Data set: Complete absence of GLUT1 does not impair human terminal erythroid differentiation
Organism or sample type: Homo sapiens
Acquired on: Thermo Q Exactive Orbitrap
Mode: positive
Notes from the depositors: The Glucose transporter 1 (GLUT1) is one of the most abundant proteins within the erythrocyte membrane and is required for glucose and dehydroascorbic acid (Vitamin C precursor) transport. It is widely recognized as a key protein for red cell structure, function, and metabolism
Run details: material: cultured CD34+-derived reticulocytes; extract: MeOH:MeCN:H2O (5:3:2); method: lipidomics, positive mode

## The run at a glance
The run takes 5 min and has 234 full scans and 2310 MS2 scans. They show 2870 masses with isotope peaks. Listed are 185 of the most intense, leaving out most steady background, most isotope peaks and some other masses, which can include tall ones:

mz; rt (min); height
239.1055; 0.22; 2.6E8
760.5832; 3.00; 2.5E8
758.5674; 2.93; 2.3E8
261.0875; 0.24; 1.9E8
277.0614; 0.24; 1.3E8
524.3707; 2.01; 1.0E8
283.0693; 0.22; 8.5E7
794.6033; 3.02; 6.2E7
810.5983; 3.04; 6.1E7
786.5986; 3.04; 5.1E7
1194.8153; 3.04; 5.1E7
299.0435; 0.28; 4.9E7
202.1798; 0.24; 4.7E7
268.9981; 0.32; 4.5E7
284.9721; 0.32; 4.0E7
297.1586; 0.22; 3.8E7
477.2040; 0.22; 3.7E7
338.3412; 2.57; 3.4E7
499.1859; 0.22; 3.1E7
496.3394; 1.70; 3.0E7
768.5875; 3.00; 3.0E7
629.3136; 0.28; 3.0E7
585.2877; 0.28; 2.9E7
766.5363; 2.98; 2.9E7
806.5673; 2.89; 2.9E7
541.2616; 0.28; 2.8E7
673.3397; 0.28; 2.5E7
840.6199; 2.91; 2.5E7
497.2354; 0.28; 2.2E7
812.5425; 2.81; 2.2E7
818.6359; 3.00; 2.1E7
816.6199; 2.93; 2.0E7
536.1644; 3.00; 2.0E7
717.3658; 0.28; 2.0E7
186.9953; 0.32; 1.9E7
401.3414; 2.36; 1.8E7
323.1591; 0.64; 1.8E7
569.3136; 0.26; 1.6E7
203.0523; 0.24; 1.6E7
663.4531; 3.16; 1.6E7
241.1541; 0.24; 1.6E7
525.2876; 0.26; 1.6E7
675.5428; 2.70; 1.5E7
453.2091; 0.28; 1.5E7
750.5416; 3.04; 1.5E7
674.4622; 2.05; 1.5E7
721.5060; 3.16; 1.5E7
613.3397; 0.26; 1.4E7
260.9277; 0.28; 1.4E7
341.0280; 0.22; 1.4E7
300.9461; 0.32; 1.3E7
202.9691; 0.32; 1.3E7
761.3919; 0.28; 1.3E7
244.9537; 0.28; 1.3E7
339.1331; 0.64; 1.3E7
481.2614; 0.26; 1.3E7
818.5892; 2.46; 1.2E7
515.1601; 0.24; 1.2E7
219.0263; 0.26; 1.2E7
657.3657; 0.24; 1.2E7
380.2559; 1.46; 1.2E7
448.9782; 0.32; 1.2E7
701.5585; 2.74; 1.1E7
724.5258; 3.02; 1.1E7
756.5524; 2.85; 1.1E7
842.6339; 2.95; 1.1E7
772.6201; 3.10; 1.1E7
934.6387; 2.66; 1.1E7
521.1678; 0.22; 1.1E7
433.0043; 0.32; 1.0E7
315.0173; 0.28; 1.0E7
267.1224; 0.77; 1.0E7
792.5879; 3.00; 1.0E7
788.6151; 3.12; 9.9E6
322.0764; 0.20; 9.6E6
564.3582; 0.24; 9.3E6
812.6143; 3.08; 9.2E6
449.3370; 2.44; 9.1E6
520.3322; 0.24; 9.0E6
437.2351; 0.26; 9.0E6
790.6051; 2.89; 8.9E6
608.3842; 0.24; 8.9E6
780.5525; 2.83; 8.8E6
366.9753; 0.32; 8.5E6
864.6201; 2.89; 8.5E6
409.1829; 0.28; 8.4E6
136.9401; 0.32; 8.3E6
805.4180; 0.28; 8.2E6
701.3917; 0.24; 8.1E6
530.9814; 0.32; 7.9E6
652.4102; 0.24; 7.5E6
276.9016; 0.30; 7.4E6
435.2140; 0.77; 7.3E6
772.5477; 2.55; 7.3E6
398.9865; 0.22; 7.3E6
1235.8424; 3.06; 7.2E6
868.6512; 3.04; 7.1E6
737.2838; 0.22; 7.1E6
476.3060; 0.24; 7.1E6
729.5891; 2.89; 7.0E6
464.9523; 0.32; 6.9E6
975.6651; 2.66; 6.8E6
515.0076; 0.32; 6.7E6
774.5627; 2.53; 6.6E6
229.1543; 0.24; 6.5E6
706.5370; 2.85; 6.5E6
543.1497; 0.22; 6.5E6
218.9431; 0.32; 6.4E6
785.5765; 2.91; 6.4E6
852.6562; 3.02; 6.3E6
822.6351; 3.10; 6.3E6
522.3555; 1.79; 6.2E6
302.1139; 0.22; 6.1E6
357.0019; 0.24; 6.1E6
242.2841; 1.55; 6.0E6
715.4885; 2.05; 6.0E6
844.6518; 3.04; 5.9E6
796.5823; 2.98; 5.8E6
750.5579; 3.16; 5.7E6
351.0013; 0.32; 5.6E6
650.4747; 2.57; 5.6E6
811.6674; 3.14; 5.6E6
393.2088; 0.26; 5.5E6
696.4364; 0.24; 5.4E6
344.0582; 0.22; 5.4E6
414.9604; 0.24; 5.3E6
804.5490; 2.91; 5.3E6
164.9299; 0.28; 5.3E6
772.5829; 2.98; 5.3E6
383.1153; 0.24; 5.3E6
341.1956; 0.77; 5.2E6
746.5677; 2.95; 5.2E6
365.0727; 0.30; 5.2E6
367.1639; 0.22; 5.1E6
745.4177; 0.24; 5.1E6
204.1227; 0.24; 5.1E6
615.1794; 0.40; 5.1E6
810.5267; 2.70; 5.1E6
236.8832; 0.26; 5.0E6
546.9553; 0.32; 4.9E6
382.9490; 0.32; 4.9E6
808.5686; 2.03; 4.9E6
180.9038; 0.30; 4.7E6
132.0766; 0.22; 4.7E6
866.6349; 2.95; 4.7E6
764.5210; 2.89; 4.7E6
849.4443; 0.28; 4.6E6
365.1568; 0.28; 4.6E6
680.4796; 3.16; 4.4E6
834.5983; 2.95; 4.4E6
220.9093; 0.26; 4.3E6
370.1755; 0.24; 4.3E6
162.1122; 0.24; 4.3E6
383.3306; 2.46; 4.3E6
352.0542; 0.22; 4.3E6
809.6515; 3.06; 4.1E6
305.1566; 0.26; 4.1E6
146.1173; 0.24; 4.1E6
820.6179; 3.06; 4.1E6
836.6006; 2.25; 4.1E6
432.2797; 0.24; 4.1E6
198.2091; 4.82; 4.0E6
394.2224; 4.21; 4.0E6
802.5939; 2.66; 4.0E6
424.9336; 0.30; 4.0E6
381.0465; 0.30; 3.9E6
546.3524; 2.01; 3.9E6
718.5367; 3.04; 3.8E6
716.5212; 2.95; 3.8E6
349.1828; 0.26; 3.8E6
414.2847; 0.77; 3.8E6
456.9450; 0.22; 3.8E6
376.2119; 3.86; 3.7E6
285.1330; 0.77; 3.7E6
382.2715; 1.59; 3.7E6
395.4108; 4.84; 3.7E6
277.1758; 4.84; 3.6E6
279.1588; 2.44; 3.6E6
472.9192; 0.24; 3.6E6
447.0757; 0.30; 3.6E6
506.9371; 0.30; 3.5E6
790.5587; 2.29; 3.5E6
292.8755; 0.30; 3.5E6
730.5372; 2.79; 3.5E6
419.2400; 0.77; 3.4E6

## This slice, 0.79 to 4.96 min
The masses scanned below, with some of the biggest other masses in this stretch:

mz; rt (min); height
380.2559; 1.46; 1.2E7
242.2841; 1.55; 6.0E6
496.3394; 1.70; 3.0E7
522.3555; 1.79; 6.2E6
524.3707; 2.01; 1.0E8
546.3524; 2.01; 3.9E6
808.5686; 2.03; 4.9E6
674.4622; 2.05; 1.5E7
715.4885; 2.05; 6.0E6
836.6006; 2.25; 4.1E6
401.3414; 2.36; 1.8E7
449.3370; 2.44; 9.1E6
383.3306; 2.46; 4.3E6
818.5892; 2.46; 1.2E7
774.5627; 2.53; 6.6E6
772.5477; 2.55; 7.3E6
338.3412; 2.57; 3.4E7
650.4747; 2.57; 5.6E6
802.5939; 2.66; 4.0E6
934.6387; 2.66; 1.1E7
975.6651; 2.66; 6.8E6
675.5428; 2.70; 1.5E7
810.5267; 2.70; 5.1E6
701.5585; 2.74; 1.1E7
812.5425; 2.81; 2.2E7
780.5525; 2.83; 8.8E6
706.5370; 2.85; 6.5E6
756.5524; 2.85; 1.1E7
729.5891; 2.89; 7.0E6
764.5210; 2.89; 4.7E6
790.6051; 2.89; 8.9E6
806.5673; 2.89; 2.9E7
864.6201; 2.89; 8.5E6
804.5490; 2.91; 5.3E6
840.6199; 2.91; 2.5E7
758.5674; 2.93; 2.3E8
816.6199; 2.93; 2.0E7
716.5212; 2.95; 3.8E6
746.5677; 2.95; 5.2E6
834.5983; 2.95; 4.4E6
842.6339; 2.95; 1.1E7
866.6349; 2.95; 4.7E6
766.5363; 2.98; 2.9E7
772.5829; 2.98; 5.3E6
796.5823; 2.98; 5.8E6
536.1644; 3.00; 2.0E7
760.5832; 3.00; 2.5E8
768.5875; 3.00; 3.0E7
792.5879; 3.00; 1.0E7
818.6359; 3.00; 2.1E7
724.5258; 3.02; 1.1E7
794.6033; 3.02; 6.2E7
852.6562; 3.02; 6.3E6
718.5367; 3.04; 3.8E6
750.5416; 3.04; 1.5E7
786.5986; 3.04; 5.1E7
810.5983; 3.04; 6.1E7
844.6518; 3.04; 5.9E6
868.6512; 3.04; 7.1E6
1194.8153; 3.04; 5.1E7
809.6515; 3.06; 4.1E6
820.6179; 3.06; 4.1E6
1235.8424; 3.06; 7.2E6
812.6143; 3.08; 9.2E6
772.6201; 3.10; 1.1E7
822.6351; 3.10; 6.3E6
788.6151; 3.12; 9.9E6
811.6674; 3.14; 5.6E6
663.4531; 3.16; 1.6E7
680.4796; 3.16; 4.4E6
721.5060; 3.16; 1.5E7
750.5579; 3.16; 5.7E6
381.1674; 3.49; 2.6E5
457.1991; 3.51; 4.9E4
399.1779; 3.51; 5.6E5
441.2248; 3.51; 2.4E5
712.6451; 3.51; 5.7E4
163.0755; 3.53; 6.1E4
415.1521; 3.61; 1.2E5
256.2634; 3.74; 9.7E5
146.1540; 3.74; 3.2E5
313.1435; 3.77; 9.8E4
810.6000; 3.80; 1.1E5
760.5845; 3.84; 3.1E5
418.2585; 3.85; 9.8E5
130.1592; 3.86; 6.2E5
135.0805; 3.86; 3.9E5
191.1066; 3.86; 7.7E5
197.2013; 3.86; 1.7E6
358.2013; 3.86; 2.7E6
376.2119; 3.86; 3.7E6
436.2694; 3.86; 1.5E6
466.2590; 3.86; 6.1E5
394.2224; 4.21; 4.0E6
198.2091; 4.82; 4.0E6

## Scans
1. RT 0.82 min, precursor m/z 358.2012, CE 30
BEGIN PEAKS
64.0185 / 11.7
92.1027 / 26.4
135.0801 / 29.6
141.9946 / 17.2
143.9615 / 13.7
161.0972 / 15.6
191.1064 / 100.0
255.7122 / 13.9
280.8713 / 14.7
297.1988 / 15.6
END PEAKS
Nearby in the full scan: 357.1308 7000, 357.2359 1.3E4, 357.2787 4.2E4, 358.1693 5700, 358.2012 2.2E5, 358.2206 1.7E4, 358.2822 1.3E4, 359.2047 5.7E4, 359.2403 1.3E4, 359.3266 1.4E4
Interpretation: [M+NH4]+ of C21H24O4; probably Bisphenol A diglycidyl ether, CC(C)(c1ccc(OCC2CO2)cc1)c1ccc(OCC2CO2)cc1 or a near isomer. This scan alone may not settle the call. Confidence 0.77.
Structure candidates for C21H24O4 [M+NH4]+, most likely first:
Bisphenol A diglycidyl ether, CC(C)(c1ccc(OCC2CO2)cc1)c1ccc(OCC2CO2)cc1 (43%)
CC(C)(c1ccc(OC=CCO)cc1)c1ccc(OCC2CO2)cc1 (in silico) (3%)
none of these (54%)
Annotated peaks:
191.1064: C12H15O2+ (loss of C9H13NO2)
161.0972: C11H13O+ (loss of C10H15NO3)
135.0801: C9H11O+

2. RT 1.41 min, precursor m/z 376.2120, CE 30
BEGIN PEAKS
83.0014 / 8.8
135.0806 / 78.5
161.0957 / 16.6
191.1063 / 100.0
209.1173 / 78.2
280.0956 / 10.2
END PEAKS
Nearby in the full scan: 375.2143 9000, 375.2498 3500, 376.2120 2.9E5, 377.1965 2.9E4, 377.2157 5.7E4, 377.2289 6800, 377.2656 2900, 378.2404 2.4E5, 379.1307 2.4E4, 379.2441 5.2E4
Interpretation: Composition C21H30NO5+; not identified further. Another ion of the same compound would help confirm this. Confidence 0.98.
Annotated peaks:
209.1173: C12H17O3+ (loss of C9H13NO2)
135.0806: C9H11O+

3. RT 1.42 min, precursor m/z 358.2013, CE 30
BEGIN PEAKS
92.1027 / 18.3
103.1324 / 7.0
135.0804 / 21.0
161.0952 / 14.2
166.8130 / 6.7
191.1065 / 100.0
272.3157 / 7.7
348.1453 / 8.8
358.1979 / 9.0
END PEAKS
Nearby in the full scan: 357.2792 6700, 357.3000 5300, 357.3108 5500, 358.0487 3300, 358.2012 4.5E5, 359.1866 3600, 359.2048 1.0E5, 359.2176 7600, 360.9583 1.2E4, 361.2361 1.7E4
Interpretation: [M+NH4]+ of C21H24O4, probably Bisphenol A diglycidyl ether, CC(C)(c1ccc(OCC2CO2)cc1)c1ccc(OCC2CO2)cc1. This scan alone may not settle the call. Confidence 0.87.
Structure candidates for C21H24O4 [M+NH4]+, most likely first:
Bisphenol A diglycidyl ether, CC(C)(c1ccc(OCC2CO2)cc1)c1ccc(OCC2CO2)cc1 (87%)
none of these (13%)
Annotated peaks:
191.1065: C12H15O2+ (*C(C)(C)c1ccc(OCC2CO2)cc1)
135.0804: C9H11O+

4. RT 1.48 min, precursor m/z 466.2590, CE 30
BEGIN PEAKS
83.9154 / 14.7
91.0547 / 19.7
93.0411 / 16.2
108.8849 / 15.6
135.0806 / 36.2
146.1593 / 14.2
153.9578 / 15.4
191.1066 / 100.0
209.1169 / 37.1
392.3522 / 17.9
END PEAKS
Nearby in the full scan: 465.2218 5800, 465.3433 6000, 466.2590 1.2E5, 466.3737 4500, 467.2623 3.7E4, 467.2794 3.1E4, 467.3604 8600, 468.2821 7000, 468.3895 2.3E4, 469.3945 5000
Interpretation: Best ion formula, uncertain: C28H36NO5+. This scan alone may not settle the call. Confidence 0.86.
Annotated peaks:
191.1066: C12H15O2+
135.0806: C9H11O+
91.0547: C7H7+

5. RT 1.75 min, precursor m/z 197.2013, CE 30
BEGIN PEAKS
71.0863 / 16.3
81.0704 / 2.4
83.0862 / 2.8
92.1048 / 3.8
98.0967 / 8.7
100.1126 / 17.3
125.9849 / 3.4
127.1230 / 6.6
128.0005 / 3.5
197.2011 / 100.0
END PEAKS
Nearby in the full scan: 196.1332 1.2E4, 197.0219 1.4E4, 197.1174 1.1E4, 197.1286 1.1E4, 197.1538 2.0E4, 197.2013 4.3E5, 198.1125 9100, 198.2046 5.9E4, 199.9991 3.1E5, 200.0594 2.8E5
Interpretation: Composition C12H25N2+; not identified further. Confidence 0.99.
Annotated peaks:
197.2011: precursor
127.1230: C7H15N2+ (loss of C5H10)
100.1126: C6H14N+ (loss of C6H11N)
98.0967: C6H12N+ (loss of C6H13N)
83.0862: C6H11+ (loss of C6H14N2)
81.0704: C6H9+ (loss of C6H16N2)
71.0863: C5H11+ (loss of C7H14N2)

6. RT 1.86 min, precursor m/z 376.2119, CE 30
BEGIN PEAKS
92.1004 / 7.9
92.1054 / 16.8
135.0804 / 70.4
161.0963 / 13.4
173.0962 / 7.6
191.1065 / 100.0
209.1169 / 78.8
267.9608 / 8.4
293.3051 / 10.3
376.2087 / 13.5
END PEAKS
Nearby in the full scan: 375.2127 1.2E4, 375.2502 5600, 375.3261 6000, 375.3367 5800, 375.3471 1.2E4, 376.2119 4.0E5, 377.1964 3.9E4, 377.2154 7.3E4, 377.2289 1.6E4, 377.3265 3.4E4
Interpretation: Composition C21H30NO5+; not identified further. Another ion of the same compound would help confirm this. Confidence 0.98.
Annotated peaks:
191.1065: C12H15O2+ (loss of C9H15NO3)
173.0962: C12H13O+
161.0963: C11H13O+
135.0804: C9H11O+

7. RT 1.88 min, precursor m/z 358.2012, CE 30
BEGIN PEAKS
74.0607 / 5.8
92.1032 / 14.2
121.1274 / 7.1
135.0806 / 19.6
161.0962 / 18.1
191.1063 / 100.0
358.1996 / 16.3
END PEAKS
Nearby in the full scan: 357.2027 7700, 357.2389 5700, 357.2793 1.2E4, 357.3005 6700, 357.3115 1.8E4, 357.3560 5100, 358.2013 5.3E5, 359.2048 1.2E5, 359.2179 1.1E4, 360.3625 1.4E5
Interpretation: Composition C21H28NO4+; not identified further. Another ion of the same compound would help confirm this.

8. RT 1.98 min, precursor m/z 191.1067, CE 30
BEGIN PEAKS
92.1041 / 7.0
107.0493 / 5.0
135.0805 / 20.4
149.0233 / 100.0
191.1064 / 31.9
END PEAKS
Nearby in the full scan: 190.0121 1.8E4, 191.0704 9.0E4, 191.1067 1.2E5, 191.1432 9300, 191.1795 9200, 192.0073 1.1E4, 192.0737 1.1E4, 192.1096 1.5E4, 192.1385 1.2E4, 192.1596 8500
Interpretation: This mass peaks at the same time as that of scan 1, whose fragments include this mass, so it may be a piece broken off in the ion source. Without that clue: Composition C12H15O2+; not identified further. Another ion of the same compound would help confirm this. Some main peaks are unassigned, so the spectrum may be mixed. The spectrum may be mixed.

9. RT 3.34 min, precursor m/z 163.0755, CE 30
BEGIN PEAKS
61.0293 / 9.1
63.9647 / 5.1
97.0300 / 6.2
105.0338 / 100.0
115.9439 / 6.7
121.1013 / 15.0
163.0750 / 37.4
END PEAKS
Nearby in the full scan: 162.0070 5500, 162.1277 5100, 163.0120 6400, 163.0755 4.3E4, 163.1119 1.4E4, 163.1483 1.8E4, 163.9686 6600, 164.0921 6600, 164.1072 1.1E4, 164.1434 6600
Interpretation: Best ion formula, uncertain: C10H11O2+. Confidence 0.81. The spectrum may be mixed.
Structure candidates for C10H10O2 [M+H]+, most likely first:
1-hexa-1,3,5-triynoxybutan-2-ol, C#CC#CC#COCC(O)CC (20%)
Allyl benzoate, C=CCOC(=O)c1ccccc1 (12%)
1-(7-methoxycyclohepta-1,3,4,6-tetraen-1-yl)ethanone, COC1=CC=C=CC=C1C(C)=O (11%)
none of these (57%)
Annotated peaks:
163.0750: precursor
105.0338: C7H5O+ (loss of C3H6O)
61.0293: C2H5O2+ (loss of C8H6)

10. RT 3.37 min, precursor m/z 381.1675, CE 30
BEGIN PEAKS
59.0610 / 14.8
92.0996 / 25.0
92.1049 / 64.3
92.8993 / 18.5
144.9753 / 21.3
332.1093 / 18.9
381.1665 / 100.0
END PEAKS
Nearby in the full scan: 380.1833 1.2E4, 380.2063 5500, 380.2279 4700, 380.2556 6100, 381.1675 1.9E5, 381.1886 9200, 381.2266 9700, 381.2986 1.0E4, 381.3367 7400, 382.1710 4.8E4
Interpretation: Composition C21H26NaO5+; not identified further. Another ion of the same compound would help confirm this. Some main peaks are unassigned, so the spectrum may be mixed.

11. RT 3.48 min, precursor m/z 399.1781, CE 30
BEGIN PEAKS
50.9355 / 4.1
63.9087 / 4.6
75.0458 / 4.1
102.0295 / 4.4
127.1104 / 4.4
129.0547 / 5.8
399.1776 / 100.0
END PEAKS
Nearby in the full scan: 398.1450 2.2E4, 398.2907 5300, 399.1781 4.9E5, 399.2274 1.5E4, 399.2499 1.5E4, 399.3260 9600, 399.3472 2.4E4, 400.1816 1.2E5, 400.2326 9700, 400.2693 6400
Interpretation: Composition C21H28NaO6+; not identified further. Another ion of the same compound would help confirm this.

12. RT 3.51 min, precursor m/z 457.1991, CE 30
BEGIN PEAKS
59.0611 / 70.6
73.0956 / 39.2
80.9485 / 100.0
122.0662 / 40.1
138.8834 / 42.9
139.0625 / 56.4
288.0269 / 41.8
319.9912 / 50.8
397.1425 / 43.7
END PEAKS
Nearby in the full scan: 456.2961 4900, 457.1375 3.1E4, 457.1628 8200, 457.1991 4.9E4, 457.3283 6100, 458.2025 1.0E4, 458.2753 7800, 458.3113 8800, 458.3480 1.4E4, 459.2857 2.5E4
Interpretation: Composition C24H34KO6+; not identified further. Another ion of the same compound would help confirm this. Some main peaks are unassigned, so the spectrum may be mixed. The spectrum may be mixed.

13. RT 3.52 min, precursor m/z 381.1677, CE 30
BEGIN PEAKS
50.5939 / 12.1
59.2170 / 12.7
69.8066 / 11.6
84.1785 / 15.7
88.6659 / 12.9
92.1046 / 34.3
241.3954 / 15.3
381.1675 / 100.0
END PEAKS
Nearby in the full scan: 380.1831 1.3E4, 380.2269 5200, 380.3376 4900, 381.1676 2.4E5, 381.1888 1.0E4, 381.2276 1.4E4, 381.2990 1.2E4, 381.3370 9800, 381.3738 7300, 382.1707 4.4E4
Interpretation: Best ion formula, uncertain: C21H26NaO5+. Another ion of the same compound would help confirm this. Some main peaks are unassigned, so the spectrum may be mixed.

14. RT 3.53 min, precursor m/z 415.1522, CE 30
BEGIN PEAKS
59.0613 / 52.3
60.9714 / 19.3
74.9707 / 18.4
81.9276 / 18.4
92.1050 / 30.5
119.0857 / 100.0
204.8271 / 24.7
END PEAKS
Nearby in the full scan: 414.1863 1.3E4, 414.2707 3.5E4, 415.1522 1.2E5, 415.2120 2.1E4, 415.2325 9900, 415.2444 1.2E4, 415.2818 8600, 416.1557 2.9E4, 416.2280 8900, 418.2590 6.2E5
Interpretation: Best ion formula, uncertain: C21H28KO6+. Another ion of the same compound would help confirm this. Some main peaks are unassigned, so the spectrum may be mixed.

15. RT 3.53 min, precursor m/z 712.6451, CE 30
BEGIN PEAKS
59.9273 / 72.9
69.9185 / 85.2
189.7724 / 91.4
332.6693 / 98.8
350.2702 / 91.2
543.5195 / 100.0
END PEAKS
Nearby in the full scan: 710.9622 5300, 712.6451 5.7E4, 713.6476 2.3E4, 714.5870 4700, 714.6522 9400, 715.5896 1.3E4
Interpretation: Best ion formula, uncertain: C43H86NO6+. Some main peaks are unassigned, so the spectrum may be mixed.

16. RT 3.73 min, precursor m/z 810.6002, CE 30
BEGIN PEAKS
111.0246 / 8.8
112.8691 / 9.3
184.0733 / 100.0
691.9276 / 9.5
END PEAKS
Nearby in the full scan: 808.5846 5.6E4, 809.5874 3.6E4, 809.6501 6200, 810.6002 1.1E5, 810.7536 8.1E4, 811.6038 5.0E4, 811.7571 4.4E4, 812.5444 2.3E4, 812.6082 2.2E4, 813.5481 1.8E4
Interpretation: C46H85NO8P+; most likely C46H84NO8P as [M+H]+. No structure assigned. Confidence 0.88.
Annotated peaks:
184.0733: C5H15NO4P+

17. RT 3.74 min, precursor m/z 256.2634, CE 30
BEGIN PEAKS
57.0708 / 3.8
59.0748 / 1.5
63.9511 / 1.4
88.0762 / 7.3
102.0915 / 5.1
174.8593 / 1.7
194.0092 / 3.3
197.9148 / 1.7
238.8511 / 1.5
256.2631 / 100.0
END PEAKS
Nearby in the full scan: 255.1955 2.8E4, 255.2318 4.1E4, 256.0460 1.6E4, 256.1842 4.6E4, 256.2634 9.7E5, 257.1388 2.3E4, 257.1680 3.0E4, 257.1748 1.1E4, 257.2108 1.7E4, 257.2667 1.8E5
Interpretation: Composition C16H34NO+; not identified further. Confidence 0.98.
Structure candidates for C16H33NO [M+H]+, most likely first:
4-Dodecylmorpholine, CCCCCCCCCCCCN1CCOCC1 (25%)
Palmitamide, CCCCCCCCCCCCCCCC(N)=O (10%)
none of these (65%)
Annotated peaks:
256.2631: precursor
102.0915: C5H12NO+ (loss of C11H22)
88.0762: C4H10NO+ (loss of C12H24)
57.0708: C4H9+ (loss of C12H25NO)

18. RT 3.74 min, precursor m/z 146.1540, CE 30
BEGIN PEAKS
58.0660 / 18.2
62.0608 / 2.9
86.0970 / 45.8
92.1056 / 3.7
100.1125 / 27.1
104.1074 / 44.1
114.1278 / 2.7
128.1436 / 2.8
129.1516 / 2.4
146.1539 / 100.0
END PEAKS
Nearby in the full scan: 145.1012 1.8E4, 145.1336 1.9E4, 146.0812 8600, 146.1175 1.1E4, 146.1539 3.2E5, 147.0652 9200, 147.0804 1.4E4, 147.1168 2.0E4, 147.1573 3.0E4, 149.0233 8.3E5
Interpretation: C8H20NO+; most likely C8H19NO as [M+H]+. No structure assigned. Confidence 0.90. Class: Organonitrogen compounds.
Structure candidates for C8H19NO [M+H]+, most likely first:
N-ethyl-N-propylpropan-1-amine oxide, CCC[N+]([O-])(CC)CCC (31%)
CCCC[N+](C)([O-])CCC (in silico) (6%)
none of these (63%)
Annotated peaks:
146.1539: precursor
128.1436: C8H18N+ (loss of H2O)
114.1278: C7H16N+ (loss of CH4O)
104.1074: C5H14NO+ (loss of C3H6)
100.1125: C6H14N+ (loss of C2H6O)
86.0970: C5H12N+ (loss of C3H8O)
62.0608: C2H8NO+ (loss of C6H12)
58.0660: C3H8N+ (loss of C5H12O)

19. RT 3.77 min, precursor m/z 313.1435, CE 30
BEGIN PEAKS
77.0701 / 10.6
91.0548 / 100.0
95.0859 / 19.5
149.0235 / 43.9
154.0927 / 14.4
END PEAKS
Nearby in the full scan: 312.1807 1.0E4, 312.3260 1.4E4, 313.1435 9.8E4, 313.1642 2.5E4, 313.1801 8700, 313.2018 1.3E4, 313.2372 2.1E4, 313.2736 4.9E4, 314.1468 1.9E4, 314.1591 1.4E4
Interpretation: [M+H]+ of C19H20O4: Benzyl butyl phthalate, CCCCOC(=O)c1ccccc1C(=O)OCc1ccccc1, or an isomer much like it. Confidence 0.92.
Annotated peaks:
149.0235: C8H5O3+ (loss of C11H16O)
95.0859: C7H11+
91.0548: C7H7+

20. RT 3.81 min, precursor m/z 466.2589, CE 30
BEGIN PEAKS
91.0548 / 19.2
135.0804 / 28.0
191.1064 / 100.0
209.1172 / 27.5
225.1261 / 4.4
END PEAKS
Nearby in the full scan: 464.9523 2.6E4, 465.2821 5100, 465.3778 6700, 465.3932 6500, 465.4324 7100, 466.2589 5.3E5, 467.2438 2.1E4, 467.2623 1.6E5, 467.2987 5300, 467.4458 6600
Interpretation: Composition C28H36NO5+; not identified further. Another ion of the same compound would help confirm this. Confidence 0.97.
Annotated peaks:
209.1172: C12H17O3+
191.1064: C12H15O2+
135.0804: C9H11O+
91.0548: C7H7+

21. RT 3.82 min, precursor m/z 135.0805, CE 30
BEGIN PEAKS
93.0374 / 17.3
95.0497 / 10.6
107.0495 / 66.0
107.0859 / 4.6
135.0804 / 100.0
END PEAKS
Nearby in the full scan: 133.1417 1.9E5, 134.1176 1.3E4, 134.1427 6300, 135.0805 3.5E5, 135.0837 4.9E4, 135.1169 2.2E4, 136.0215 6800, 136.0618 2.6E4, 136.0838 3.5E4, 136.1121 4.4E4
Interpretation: This mass peaks at the same time as that of scan 1, which has this ion among its fragments, so it may be a piece formed before the scan. Without that clue: Composition C9H11O+; not identified further. Confidence 1.00. Class: Phenol ethers.
Annotated peaks:
135.0804: precursor
107.0859: C8H11+ (loss of CO)
107.0495: C7H7O+ (loss of C2H4)
95.0497: C6H7O+ (loss of C3H4)

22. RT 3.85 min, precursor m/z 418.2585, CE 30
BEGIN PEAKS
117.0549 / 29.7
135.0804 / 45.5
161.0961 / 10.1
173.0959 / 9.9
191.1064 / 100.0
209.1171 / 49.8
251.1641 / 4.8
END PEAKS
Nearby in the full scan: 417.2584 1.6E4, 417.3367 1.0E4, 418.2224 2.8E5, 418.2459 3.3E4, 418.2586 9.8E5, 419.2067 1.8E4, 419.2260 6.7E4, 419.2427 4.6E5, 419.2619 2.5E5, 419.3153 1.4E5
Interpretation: C24H36NO5+; most likely C24H32O5 as [M+NH4]+. No structure assigned. Confidence 0.99.
Structure candidates for C24H32O5 [M+NH4]+, most likely first:
CCCOCC(O)COc1ccc(C(C)(C)c2ccc(OCC3CO3)cc2)cc1 (27%)
CC(C)OCC(O)COc1ccc(C(C)(C)c2ccc(OCC3CO3)cc2)cc1 (in silico) (16%)
none of these (57%)
Annotated peaks:
251.1641: C15H23O3+ (loss of C9H13NO2)
209.1171: C12H17O3+
191.1064: C12H15O2+
173.0959: C12H13O+
161.0961: C11H13O+
135.0804: C9H11O+
117.0549: C5H9O3+

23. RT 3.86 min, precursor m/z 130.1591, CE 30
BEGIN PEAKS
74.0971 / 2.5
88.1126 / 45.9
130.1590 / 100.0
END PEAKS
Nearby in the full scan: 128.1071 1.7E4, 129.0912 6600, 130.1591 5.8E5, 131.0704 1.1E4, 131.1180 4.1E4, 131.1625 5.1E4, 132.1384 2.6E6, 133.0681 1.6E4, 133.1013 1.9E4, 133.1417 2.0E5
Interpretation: Composition C8H20N+; not identified further. Confidence 1.00.
Annotated peaks:
130.1590: precursor
88.1126: C5H14N+ (loss of C3H6)
74.0971: C4H12N+ (loss of C4H8)

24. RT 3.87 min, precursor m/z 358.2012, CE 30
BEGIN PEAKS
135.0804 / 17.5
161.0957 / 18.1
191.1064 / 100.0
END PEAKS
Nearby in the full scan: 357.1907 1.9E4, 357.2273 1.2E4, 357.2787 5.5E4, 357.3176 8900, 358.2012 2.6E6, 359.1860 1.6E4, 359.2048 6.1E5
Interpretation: Composition C21H28NO4+; not identified further. Another ion of the same compound would help confirm this. Confidence 0.98.
Annotated peaks:
191.1064: C12H15O2+ (loss of C9H13NO2)
161.0957: C11H13O+ (loss of C10H15NO3)
135.0804: C9H11O+

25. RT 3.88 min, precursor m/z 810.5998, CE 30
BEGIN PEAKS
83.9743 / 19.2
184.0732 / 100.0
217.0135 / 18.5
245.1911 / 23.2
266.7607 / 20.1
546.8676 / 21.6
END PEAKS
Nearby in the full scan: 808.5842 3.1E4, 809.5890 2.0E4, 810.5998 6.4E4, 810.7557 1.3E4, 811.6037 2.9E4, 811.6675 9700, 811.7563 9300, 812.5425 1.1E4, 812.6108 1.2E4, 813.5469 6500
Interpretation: Lipid: PC 38:4 (C46H84NO8P, [M+H]+).
Annotated peaks:
245.1911: C17H25O+
184.0732: C5H15NO4P+

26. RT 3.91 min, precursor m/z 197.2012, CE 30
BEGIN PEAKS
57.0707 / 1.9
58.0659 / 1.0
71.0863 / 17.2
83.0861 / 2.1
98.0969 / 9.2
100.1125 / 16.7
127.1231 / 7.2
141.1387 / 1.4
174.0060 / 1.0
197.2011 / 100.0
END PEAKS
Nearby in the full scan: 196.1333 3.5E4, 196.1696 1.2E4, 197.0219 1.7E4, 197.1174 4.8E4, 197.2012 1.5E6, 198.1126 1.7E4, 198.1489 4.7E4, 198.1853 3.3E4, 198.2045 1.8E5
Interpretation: Composition C12H25N2+; not identified further. Confidence 0.99.
Annotated peaks:
197.2011: precursor
141.1387: C8H17N2+ (loss of C4H8)
127.1231: C7H15N2+ (loss of C5H10)
100.1125: C6H14N+ (loss of C6H11N)
98.0969: C6H12N+ (loss of C6H13N)
83.0861: C6H11+ (loss of C6H14N2)
71.0863: C5H11+ (loss of C7H14N2)
58.0659: C3H8N+ (loss of C9H17N)
57.0707: C4H9+ (loss of C8H16N2)

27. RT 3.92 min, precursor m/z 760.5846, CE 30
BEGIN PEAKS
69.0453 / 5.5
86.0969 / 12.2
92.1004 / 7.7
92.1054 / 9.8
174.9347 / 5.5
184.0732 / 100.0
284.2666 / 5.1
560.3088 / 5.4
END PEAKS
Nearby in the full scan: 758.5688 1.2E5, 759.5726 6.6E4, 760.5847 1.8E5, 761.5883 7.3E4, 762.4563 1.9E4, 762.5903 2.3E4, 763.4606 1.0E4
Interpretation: Lipid: PC 34:1 (C42H82NO8P, [M+H]+).
Annotated peaks:
184.0732: C5H15NO4P+
86.0969: C5H12N+

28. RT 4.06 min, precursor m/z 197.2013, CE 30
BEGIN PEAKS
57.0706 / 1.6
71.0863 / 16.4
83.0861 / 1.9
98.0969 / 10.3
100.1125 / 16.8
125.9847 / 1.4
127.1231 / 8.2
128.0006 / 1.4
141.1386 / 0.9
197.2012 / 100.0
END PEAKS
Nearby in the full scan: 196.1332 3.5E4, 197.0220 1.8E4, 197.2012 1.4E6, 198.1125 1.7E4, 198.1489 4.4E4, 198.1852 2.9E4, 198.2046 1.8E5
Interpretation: Composition C12H25N2+; not identified further. Confidence 0.99.
Annotated peaks:
197.2012: precursor
141.1386: C8H17N2+ (loss of C4H8)
127.1231: C7H15N2+ (loss of C5H10)
100.1125: C6H14N+ (loss of C6H11N)
98.0969: C6H12N+ (loss of C6H13N)
83.0861: C6H11+ (loss of C6H14N2)
71.0863: C5H11+ (loss of C7H14N2)
57.0706: C4H9+ (loss of C8H16N2)

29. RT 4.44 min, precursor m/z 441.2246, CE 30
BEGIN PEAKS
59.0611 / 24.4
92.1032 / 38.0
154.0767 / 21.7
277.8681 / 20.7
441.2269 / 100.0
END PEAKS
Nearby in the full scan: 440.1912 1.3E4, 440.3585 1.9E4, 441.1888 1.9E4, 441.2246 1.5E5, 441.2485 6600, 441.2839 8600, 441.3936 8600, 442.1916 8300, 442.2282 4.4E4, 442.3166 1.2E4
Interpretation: Composition C24H34NaO6+; not identified further. Another ion of the same compound would help confirm this.

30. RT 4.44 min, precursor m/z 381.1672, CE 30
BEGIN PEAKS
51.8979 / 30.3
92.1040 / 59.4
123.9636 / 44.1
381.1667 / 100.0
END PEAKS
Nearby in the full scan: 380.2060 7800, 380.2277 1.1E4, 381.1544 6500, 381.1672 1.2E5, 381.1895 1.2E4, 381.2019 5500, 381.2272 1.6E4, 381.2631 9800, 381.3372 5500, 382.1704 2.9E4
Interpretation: Composition C21H26NaO5+; not identified further. Another ion of the same compound would help confirm this. Some main peaks are unassigned, so the spectrum may be mixed.

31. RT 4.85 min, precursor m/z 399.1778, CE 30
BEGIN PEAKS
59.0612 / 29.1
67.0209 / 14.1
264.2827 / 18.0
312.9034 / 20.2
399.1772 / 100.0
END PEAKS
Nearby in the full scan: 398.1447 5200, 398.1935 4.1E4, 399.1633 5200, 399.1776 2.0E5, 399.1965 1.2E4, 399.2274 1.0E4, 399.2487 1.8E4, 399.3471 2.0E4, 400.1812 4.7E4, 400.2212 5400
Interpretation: Best ion formula, uncertain: C21H28NaO6+. Another ion of the same compound would help confirm this.

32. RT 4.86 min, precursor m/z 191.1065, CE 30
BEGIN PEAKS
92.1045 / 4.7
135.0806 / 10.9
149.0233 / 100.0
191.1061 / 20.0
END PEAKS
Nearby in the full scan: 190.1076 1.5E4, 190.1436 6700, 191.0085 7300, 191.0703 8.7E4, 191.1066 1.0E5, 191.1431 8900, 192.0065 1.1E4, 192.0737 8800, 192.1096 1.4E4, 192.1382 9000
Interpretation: This mass peaks at the same time as that of scan 1, whose fragments include this mass, so it may be a piece formed before the scan. Going by this scan only: Composition C12H15O2+; not identified further. Another ion of the same compound would help confirm this. Some main peaks are unassigned, so the spectrum may be mixed. The spectrum may be mixed.

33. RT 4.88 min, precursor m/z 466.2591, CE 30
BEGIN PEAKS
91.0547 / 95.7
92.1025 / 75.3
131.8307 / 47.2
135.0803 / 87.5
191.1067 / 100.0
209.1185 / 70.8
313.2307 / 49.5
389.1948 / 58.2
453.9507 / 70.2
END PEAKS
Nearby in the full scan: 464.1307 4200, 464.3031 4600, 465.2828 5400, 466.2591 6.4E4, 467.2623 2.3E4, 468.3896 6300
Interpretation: Best ion formula, uncertain: C28H36NO5+. Another ion of the same compound would help confirm this. Confidence 0.88.
Annotated peaks:
209.1185: C12H17O3+
191.1067: C12H15O2+
135.0803: C9H11O+
91.0547: C7H7+

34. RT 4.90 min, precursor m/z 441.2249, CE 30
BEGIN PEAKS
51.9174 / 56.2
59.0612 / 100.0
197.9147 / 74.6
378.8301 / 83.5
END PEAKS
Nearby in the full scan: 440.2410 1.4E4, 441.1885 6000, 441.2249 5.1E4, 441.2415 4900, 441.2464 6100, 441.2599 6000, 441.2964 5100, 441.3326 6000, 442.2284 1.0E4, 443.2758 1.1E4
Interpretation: Composition C24H34NaO6+; not identified further. Another ion of the same compound would help confirm this. Some main peaks are unassigned, so the spectrum may be mixed.

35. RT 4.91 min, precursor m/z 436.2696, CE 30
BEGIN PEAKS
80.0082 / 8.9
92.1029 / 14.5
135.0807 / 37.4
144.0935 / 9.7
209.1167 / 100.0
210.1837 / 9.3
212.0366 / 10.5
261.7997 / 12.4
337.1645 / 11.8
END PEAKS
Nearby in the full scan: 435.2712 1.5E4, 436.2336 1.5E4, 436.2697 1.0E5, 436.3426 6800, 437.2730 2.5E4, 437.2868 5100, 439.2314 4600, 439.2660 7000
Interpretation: Best ion formula, uncertain: C24H38NO6+. This scan alone may not settle the call.

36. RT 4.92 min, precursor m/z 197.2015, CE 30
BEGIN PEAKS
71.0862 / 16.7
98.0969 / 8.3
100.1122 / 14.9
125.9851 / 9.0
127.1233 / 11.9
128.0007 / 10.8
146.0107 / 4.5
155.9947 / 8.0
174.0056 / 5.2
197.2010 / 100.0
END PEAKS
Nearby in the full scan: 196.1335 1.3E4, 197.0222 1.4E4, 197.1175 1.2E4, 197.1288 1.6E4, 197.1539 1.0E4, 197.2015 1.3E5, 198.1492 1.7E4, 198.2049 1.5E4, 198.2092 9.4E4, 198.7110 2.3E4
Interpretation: Best ion formula, uncertain: C12H25N2+. The call may need more than this one scan. Confidence 0.84.
Annotated peaks:
197.2010: precursor
127.1233: C7H15N2+ (loss of C5H10)
100.1122: C6H14N+ (loss of C6H11N)
98.0969: C6H12N+ (loss of C6H13N)
71.0862: C5H11+ (loss of C7H14N2)

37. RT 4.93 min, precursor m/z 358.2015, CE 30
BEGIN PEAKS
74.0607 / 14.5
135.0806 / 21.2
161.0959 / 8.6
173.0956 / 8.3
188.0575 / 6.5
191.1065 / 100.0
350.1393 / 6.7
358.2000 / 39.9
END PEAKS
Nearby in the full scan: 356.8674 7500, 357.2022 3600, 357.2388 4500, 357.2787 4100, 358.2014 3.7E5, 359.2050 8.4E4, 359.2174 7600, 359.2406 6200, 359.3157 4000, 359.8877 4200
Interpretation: [M+NH4]+ of C21H24O4, probably Bisphenol A diglycidyl ether, CC(C)(c1ccc(OCC2CO2)cc1)c1ccc(OCC2CO2)cc1. Confidence 0.88.
Structure candidates for C21H24O4 [M+NH4]+, most likely first:
Bisphenol A diglycidyl ether, CC(C)(c1ccc(OCC2CO2)cc1)c1ccc(OCC2CO2)cc1 (88%)
none of these (12%)
Annotated peaks:
358.2000: precursor
191.1065: C12H15O2+ (*C(C)(C)c1ccc(OCC2CO2)cc1)
161.0959: C11H13O+ (loss of C10H15NO3)
135.0806: C9H11O+

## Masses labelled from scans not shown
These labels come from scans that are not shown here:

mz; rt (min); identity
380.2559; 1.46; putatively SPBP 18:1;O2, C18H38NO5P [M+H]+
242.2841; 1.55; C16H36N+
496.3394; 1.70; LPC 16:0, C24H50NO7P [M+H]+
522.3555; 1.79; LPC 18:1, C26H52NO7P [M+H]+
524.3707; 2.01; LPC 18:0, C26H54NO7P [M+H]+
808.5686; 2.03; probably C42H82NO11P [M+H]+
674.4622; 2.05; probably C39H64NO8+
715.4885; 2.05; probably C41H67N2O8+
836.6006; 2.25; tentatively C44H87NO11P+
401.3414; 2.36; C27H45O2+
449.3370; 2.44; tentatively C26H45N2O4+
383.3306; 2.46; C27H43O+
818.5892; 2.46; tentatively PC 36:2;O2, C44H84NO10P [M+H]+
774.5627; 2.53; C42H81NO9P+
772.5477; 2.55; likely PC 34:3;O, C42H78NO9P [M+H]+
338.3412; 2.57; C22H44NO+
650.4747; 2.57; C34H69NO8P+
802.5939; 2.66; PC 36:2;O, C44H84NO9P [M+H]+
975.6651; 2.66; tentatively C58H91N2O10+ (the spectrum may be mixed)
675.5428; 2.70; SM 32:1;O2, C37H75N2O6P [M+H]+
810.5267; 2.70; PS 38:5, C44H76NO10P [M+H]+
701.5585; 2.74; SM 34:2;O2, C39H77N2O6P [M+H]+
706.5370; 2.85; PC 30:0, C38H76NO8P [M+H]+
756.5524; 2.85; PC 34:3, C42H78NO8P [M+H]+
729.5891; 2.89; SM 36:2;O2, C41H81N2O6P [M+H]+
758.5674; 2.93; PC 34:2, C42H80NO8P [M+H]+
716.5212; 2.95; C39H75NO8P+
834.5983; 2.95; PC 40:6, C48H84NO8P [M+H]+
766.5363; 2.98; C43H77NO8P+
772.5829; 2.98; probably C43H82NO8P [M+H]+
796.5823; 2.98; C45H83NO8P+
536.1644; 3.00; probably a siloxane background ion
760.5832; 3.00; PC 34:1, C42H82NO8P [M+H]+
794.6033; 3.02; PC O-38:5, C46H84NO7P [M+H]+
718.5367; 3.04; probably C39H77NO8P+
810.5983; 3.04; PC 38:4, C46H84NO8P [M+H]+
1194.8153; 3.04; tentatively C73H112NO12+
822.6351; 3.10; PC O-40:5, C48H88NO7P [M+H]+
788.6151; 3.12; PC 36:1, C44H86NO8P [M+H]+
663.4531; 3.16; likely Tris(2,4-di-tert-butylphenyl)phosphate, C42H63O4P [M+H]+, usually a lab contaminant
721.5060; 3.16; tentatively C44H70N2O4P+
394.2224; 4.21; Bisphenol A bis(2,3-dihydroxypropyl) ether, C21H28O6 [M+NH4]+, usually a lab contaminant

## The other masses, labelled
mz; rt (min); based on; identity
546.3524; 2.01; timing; probably [M+Na]+ of the molecule that gives 524.3707 (LPC 18:0)
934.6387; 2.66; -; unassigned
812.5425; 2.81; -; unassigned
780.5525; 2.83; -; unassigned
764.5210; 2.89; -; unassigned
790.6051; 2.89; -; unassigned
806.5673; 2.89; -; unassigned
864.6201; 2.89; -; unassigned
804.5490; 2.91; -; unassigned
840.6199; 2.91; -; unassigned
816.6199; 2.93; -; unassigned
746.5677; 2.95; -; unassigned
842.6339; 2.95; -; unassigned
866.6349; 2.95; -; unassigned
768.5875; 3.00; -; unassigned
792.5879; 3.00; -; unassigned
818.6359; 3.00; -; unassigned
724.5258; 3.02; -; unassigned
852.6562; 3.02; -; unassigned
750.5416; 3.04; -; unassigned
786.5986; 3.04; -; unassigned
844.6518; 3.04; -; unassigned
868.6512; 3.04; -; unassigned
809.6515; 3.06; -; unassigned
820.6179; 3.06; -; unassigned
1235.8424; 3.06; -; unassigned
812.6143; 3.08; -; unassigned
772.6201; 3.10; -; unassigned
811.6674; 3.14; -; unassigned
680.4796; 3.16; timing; probably [M+NH4]+ of the molecule that gives 663.4531 (likely Tris(2,4-di-tert-butylphenyl)phosphate), usually a lab contaminant
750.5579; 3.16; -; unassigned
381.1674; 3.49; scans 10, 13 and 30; probably C21H26NaO5+ (the spectrum may be mixed)
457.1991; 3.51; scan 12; probably C24H34KO6+ (the spectrum may be mixed)
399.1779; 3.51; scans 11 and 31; probably C21H28NaO6+
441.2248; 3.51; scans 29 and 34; probably C24H34NaO6+
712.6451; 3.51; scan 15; tentatively C43H86NO6+ (the spectrum may be mixed)
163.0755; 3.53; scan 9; tentatively C10H11O2+ (the spectrum may be mixed)
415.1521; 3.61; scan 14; tentatively C21H28KO6+ (the spectrum may be mixed)
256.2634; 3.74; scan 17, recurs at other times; C16H34NO+ (perhaps background, or a peak's tail)
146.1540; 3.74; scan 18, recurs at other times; probably C8H19NO [M+H]+ (perhaps background, or a peak's tail)
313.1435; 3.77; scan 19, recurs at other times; Benzyl butyl phthalate or an isomer, C19H20O4 [M+H]+, usually a lab contaminant (perhaps background, or a peak's tail)
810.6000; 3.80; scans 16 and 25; PC 38:4, C46H84NO8P [M+H]+
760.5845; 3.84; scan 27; PC 34:1, C42H82NO8P [M+H]+
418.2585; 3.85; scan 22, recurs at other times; probably C24H32O5 [M+NH4]+ (perhaps background, or a peak's tail)
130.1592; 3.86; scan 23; C8H20N+
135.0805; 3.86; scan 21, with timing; C9H11O+, probably an in-source fragment of the molecule that gives 358.2013 (likely Bisphenol A diglycidyl ether or an isomer), usually a lab contaminant
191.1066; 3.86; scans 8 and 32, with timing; C12H15O2+, probably an in-source fragment of the molecule that gives 358.2013 (likely Bisphenol A diglycidyl ether or an isomer), usually a lab contaminant
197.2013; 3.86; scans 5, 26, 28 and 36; C12H25N2+
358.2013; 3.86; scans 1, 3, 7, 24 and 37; likely Bisphenol A diglycidyl ether or an isomer, C21H24O4 [M+NH4]+, usually a lab contaminant
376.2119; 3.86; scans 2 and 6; probably C21H30NO5+
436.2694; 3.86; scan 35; tentatively C24H38NO6+
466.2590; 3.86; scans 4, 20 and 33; tentatively C28H36NO5+
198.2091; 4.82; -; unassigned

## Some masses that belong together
- At 2.01 min, 2 masses probably come from one molecule, LPC 18:0 (C26H54NO7P): 524.3707 [M+H]+ and 546.3524 [M+Na]+.
- At 3.16 min, 2 masses probably come from one molecule, likely Tris(2,4-di-tert-butylphenyl)phosphate (C42H63O4P), usually a lab contaminant: 663.4531 [M+H]+ and 680.4796 [M+NH4]+.
- At 3.86 min, 3 masses probably come from one molecule, likely Bisphenol A diglycidyl ether or an isomer (C21H24O4), usually a lab contaminant: 358.2013 [M+NH4]+, 135.0805 fragment and 191.1066 fragment.